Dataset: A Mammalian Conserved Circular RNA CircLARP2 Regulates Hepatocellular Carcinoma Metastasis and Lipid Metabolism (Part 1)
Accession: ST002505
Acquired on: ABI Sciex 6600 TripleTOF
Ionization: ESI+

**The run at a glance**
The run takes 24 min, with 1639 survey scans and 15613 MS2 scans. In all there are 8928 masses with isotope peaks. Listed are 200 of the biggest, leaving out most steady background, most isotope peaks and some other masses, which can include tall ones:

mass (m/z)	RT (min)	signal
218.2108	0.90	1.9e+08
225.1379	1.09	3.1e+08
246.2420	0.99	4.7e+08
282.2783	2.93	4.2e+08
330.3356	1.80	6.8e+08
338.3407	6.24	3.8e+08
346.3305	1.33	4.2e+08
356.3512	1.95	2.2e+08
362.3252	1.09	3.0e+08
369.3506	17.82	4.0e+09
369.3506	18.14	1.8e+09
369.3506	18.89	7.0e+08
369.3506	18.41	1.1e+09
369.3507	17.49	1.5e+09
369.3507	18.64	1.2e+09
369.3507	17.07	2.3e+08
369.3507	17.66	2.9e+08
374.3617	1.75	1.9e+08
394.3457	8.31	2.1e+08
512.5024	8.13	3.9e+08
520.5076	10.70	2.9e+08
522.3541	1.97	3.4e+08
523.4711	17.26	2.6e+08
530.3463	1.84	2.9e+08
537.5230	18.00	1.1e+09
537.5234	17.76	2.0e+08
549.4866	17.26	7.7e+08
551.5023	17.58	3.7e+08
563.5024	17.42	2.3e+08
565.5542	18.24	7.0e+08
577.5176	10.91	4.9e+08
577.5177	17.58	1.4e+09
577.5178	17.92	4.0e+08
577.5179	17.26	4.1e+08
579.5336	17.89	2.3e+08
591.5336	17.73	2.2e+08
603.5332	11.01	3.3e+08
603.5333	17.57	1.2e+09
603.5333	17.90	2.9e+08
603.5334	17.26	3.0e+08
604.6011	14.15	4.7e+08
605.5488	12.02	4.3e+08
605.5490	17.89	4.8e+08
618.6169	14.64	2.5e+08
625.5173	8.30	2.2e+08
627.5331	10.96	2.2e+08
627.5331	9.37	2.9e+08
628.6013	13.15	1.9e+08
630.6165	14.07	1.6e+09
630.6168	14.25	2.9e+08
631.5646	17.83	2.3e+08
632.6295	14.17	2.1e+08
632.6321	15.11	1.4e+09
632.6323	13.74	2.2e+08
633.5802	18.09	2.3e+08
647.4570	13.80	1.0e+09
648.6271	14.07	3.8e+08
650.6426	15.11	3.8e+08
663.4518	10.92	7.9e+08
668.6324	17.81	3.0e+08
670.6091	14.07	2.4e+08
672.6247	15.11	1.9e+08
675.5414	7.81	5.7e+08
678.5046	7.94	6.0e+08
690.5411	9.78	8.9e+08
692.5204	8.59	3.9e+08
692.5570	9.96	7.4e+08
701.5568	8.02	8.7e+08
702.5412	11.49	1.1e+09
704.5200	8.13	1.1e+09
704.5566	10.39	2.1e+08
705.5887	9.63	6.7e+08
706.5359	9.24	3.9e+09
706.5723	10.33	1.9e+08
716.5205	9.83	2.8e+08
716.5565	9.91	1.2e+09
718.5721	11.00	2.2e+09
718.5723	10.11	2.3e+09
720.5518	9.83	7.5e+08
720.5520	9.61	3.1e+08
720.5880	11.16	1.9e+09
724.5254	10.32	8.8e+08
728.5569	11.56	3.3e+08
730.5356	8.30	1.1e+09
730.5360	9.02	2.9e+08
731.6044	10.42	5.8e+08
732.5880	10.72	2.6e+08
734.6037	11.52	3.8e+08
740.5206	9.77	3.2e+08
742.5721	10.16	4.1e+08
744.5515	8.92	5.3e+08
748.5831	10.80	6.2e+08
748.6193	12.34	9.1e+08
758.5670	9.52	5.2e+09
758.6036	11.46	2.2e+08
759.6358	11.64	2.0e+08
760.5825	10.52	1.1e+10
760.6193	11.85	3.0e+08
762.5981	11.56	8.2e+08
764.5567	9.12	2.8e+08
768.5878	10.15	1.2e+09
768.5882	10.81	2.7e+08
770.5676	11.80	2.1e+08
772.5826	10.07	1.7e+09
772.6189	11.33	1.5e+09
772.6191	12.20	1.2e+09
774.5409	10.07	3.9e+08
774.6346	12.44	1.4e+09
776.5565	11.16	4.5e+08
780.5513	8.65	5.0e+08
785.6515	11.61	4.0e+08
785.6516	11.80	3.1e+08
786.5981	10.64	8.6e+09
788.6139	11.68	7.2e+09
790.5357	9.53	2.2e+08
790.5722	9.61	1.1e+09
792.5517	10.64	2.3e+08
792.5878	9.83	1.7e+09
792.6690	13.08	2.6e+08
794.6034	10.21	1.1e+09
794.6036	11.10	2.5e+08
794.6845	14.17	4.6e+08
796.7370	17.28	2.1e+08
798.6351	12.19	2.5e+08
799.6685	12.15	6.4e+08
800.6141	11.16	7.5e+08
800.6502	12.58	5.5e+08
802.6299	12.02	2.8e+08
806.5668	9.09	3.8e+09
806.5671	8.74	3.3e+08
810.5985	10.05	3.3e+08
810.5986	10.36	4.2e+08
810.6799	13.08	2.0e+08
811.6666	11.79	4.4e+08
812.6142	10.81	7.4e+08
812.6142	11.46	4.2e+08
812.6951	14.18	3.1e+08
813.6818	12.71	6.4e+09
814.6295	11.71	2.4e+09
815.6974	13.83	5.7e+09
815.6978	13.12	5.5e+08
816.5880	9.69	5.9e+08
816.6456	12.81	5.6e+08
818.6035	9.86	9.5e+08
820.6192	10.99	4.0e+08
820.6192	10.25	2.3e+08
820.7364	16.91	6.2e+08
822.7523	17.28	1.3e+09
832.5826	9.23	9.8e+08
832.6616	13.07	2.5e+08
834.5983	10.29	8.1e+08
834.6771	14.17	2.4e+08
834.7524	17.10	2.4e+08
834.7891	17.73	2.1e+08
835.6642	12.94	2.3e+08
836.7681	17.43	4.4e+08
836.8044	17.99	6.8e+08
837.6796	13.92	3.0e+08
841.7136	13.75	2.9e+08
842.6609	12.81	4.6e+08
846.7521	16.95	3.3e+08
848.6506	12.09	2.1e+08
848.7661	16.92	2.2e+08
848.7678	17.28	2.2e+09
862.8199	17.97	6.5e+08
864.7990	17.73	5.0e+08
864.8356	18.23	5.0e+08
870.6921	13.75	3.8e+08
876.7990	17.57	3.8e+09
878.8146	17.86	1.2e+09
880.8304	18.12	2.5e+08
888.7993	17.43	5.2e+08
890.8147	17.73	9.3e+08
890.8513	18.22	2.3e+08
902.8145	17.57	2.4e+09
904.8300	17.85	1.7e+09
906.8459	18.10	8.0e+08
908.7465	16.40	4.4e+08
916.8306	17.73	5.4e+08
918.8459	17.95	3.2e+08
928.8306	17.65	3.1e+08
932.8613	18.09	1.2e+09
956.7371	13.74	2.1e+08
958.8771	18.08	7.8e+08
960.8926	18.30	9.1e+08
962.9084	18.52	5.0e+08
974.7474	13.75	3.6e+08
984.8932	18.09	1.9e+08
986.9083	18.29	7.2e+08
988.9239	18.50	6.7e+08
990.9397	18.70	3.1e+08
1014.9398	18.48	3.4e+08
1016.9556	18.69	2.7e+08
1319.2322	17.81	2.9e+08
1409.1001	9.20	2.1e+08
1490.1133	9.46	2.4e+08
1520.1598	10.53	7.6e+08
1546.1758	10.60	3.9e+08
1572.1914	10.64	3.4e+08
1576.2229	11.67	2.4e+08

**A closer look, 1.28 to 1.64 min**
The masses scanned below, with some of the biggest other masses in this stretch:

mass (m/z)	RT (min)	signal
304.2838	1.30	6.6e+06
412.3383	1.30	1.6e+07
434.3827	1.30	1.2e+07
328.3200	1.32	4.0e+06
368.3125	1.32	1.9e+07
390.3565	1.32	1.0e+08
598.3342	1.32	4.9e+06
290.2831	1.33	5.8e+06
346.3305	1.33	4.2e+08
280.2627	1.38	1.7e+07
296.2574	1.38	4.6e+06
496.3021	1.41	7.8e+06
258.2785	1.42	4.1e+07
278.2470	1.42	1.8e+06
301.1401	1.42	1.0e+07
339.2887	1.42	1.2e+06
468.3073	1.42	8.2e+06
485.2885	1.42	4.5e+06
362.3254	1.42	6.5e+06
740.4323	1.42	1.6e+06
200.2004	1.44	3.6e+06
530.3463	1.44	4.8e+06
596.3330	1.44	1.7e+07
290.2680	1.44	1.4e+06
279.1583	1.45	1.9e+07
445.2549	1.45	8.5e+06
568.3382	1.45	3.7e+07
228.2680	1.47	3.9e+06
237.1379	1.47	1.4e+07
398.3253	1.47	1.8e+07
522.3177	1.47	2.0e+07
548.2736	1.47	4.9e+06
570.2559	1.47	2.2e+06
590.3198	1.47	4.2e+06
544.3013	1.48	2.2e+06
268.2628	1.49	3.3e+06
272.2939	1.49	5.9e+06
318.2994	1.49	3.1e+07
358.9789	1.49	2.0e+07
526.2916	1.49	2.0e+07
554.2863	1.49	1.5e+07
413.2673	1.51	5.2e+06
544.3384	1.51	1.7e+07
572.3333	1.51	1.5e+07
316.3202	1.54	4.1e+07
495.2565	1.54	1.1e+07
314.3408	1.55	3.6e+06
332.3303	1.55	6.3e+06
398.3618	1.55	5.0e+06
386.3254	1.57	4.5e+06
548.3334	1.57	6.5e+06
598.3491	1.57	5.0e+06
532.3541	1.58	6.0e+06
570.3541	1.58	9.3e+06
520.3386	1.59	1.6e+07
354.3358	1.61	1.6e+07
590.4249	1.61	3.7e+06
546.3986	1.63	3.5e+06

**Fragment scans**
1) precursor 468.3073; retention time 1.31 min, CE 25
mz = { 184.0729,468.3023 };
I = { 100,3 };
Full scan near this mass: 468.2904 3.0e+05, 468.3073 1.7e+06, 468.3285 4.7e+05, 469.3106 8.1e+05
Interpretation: Composition C22H47NO7P+; not identified further. Class: Glycerophospholipids.

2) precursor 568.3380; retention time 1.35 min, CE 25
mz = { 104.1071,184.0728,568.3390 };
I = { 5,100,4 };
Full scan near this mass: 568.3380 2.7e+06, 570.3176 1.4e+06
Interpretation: Level 3: LPC 22:6 | C30H50NO7P | [M+H]+.

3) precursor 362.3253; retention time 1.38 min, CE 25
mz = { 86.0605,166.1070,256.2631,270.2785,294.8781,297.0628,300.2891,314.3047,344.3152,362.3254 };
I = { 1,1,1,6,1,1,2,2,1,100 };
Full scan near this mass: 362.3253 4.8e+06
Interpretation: Tentative composition C20H44NO4+.
Ranked candidates: 3-[2,3-dihydroxypropyl(tetradecyl)amino]propane-1,2-diol, CCCCCCCCCCCCCCN(CC(O)CO)CC(O)CO as [M+H]+ 0.08; CCCCCCCCCCCCCC[N+](CO)(CCO)CC(O)CO as [M]+ (in silico) 0.06; CCCCCCCCCCCCCC[N+](CCO)(CCO)CC(O)O as [M]+ (in silico) 0.05; not listed 0.81

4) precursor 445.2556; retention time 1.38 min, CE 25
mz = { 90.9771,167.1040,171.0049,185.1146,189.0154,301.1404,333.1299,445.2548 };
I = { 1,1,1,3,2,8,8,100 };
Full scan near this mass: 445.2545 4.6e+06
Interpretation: Fragment formulas: 301.1404 C16H22NaO4+, 189.0154 C8H6NaO4+, 185.1146 C8H18NaO3+, 167.1040 C8H16NaO2+. Ion C24H38NaO6+, likely [M+Na]+ of C24H38O6; structure open.

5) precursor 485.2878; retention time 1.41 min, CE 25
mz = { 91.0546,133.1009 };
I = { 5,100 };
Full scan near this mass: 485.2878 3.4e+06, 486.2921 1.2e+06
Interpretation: Likely CCCc1ccc(C2OC(C(O)CO)C3OC(c4ccc(CCC)cc4)OC(CCC)C3O2)cc1 (C29H40O6, [M+H]+). Class: Benzene and substituted derivatives.
Ranked candidates for C29H40O6 [M+H]+: CCCc1ccc(C2OC(C(O)CO)C3OC(c4ccc(CCC)cc4)OC(CCC)C3O2)cc1 0.86; not listed 0.14

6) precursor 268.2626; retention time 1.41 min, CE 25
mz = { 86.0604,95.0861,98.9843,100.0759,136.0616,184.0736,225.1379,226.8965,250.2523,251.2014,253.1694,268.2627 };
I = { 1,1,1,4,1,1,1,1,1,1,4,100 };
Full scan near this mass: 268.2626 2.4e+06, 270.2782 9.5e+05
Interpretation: Precursor loses H2O to 250.2523. Composition C17H34NO+; not identified further. This scan alone may not settle the call.

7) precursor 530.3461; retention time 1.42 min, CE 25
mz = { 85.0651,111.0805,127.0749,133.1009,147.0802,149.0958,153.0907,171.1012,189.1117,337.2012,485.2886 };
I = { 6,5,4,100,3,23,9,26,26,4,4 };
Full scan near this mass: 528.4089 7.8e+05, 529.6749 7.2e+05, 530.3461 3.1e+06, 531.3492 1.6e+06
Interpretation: Composition C31H48NO6+; not identified further. Class: Benzene and substituted derivatives.

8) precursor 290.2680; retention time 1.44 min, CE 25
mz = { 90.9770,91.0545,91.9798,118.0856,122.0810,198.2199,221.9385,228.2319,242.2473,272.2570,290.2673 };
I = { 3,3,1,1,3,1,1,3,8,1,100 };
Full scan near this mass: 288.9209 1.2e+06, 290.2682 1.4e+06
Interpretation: Low-mass fragments fit 122.0810 C4H12NO3+.

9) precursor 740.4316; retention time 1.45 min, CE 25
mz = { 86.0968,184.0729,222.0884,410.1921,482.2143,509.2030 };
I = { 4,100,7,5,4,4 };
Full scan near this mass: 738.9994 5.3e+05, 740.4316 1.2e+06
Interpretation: Candidate ion formulas, none certain: C40H63NNaO10+ 0.25.

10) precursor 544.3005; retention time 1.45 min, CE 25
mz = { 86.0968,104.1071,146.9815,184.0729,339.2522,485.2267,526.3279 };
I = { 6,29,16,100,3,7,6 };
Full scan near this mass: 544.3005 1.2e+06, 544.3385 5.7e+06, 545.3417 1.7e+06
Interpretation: Low-mass fragments fit 104.1071 C5H14NO+, 86.0968 C5H12N+. Candidate ion formulas, none certain: C25H48NNaO8P+ 0.09. The spectrum may be mixed.

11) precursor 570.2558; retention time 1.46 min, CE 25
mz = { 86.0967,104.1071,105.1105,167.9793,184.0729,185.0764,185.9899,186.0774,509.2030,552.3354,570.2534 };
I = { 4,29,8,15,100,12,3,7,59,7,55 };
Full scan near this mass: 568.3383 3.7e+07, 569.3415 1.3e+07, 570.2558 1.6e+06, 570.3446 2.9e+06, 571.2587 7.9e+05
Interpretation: Low-mass fragments fit 104.1071 C5H14NO+. The spectrum may be mixed.

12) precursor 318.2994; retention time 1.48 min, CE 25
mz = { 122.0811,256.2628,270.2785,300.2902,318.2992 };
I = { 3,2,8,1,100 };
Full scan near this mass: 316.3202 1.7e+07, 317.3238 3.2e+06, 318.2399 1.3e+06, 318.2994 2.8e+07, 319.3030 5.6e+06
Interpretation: Assigned ions: 300.2902 C18H38NO2+, 270.2785 C17H36NO+, 256.2628 C16H34NO+, 122.0811 C4H12NO3+. Composition C18H40NO3+; not identified further.

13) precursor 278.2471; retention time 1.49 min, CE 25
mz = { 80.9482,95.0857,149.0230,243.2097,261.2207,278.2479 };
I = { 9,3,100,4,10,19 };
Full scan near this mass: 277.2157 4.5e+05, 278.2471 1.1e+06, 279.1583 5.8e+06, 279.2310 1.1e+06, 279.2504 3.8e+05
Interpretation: Tentative composition C18H32NO+. Possibly formed in the source. Much of the strong signal is not assigned to this ion.

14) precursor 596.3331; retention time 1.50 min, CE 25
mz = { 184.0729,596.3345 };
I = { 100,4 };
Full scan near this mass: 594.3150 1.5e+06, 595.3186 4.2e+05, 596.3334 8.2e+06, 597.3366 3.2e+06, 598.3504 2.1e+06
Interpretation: Tentative composition C29H52NNaO8P+. Another ion of the same compound would help confirm this.

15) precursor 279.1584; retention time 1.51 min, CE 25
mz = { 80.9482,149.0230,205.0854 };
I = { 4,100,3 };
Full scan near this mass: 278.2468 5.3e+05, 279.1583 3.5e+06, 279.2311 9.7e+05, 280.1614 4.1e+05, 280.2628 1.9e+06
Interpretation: Tentatively Dibutyl phthalate, CCCCOC(=O)c1ccccc1C(=O)OCCCC or a related isomer (C16H22O4, [M+H]+). Class: Benzene and substituted derivatives.

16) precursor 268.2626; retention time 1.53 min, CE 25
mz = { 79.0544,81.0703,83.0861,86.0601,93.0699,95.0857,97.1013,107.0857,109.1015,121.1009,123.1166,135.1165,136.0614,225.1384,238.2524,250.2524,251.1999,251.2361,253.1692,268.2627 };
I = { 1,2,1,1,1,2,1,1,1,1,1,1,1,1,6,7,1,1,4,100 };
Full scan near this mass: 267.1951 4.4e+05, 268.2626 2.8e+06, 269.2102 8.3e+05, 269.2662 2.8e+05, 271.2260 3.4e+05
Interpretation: Composition C17H34NO+; not identified further.

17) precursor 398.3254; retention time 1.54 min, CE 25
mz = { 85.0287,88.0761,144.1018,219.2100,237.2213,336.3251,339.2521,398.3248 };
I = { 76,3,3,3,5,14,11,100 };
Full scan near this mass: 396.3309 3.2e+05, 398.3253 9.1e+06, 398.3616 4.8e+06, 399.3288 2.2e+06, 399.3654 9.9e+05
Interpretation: Fragment formulas: 339.2521 C20H35O4+, 237.2213 C16H29O+, 85.0287 C4H5O2+. Lipid: CAR 16:1 (C23H43NO4, [M+H]+).

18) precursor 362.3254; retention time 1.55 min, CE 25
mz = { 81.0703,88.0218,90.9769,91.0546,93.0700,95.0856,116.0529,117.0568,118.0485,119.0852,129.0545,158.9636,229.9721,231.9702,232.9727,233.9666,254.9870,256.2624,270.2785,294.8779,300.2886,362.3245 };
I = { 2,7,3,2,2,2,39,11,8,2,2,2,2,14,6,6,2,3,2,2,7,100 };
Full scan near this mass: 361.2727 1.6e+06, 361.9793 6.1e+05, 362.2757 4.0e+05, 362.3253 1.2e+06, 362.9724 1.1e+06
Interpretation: Low-mass fragments fit 119.0852 C9H11+, 95.0856 C7H11+, 91.0546 C7H7+, 81.0703 C6H9+.

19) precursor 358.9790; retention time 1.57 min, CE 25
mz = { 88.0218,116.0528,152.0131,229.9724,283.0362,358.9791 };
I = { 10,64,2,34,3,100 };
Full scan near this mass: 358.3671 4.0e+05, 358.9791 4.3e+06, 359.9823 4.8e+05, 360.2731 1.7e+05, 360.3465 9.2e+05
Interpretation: Reads as aluminium adduct ion (AlC15H8O7S+).

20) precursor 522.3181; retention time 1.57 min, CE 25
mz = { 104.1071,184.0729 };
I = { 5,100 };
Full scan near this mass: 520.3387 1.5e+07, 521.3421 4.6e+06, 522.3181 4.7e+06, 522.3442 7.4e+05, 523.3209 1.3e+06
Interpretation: Tentative composition C25H49NO8P+. Class: Glycerophospholipids. This scan alone may not settle the call.

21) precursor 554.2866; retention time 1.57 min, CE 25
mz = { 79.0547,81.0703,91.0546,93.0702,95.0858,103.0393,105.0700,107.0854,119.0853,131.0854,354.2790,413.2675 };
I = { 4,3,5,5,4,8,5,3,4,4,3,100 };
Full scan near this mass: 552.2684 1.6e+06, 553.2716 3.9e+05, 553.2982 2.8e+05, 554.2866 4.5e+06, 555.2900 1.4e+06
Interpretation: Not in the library, but it fragments like LPE 22:6 offset by +27.9949 = +CO. 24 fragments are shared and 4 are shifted. Formula C28H44NO8P, [M+H]+. The scaffold is a hypothesis.

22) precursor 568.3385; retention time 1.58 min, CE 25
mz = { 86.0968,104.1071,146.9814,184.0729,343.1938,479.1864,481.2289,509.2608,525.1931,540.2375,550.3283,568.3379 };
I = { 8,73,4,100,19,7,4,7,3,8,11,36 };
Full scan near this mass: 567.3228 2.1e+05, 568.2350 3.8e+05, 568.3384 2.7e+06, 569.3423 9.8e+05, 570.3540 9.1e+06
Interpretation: Precursor loses H2O to 550.3283. Likely the lipid LPC 22:6 (C30H50NO7P, [M+H]+).

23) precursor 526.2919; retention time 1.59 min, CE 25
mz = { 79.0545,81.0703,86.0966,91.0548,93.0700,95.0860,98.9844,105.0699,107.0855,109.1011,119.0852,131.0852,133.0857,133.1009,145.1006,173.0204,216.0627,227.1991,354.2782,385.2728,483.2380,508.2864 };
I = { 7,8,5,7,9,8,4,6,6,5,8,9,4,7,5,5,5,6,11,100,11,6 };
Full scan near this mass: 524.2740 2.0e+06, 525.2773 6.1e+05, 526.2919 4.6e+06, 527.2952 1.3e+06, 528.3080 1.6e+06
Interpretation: LPE 22:6, C27H44NO7P, [M+H]+; lysophosphatidylethanolamine by its class-specific fragments.

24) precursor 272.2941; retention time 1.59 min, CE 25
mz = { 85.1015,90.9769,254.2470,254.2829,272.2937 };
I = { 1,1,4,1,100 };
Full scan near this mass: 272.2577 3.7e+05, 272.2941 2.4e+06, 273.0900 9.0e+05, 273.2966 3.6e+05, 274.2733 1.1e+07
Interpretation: Composition C17H38NO+; not identified further. This scan alone may not settle the call.

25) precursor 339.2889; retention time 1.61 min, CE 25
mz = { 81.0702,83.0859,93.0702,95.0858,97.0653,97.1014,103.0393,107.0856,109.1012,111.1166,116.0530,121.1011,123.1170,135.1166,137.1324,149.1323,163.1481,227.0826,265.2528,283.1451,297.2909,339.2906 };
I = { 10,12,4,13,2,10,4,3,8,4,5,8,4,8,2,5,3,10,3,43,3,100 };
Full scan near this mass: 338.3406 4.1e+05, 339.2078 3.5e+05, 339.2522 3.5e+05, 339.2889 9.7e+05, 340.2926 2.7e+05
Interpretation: Composition C21H39O3+; not identified further. Possibly formed in the source.

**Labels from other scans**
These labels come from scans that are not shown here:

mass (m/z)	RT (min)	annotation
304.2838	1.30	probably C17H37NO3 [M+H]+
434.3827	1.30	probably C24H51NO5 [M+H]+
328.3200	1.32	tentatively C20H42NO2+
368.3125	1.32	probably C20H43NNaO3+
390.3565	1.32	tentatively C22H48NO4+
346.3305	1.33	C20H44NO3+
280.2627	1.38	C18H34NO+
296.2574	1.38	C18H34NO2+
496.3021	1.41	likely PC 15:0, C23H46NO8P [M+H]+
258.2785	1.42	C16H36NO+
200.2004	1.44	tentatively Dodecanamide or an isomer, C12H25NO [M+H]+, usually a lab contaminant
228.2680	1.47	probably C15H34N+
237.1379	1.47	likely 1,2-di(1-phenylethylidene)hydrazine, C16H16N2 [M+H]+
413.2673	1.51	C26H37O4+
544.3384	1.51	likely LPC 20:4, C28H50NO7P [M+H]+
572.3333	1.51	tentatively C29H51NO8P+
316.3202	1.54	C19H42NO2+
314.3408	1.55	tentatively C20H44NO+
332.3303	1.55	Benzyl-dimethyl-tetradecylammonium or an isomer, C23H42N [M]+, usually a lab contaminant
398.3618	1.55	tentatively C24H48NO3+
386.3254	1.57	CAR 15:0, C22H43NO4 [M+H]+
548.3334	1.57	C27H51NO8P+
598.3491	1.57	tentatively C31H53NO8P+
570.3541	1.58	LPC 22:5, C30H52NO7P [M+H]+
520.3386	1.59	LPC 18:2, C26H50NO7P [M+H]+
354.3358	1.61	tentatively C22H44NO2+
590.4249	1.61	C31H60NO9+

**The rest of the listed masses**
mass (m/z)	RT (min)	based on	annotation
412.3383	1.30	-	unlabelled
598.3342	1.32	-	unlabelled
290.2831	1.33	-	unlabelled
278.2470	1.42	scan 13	tentatively C18H32NO+ (the spectrum may be mixed)
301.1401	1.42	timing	probably an in-source fragment of the molecule that gives 445.2549 (C24H38O6)
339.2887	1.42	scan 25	C21H39O3+
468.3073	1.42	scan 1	C22H47NO7P+
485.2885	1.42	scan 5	likely CCCc1ccc(C2OC(C(O)CO)C3OC(c4ccc(CCC)cc4)OC(CCC)C3O2)cc1, C29H40O6 [M+H]+
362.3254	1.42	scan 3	tentatively C20H44NO4+
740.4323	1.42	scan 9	unlabelled
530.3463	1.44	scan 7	C31H48NO6+
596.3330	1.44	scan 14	tentatively C29H52NNaO8P+
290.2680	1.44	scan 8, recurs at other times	unlabelled (perhaps background, or a peak's tail)
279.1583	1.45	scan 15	tentatively Dibutyl phthalate or an isomer, C16H22O4 [M+H]+, usually a lab contaminant
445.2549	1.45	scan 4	probably C24H38O6 [M+Na]+
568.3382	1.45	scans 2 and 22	LPC 22:6, C30H50NO7P [M+H]+
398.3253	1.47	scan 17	CAR 16:1, C23H43NO4 [M+H]+
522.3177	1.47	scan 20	tentatively C25H49NO8P+
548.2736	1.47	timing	probably [M+Na]+ of the molecule that gives 526.2916 (LPE 22:6)
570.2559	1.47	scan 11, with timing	probably [M+2Na-H]+ of the molecule that gives 526.2916 (LPE 22:6)
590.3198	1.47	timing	probably [M+Na]+ of the molecule that gives 568.3382 (LPC 22:6)
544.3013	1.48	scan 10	unlabelled
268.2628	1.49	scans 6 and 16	probably C17H34NO+
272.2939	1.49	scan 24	probably C17H38NO+
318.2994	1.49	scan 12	C18H40NO3+
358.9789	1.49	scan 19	probably an aluminium adduct ion
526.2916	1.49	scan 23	LPE 22:6, C27H44NO7P [M+H]+
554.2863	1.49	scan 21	probably C28H44NO8P [M+H]+
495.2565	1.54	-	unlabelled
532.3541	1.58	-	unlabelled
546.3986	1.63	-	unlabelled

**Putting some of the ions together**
- At 1.45 min, 2 masses probably come from one molecule, LPC 22:6 (C30H50NO7P): 568.3382 [M+H]+ and 590.3198 [M+Na]+.
- At 1.45 min, 2 masses probably come from one molecule, C24H38O6: 445.2549 [M+Na]+ and 301.1401 fragment.
- At 1.49 min, 3 masses probably come from one molecule, LPE 22:6 (C27H44NO7P): 526.2916 [M+H]+, 548.2736 [M+Na]+ and 570.2559 [M+2Na-H]+.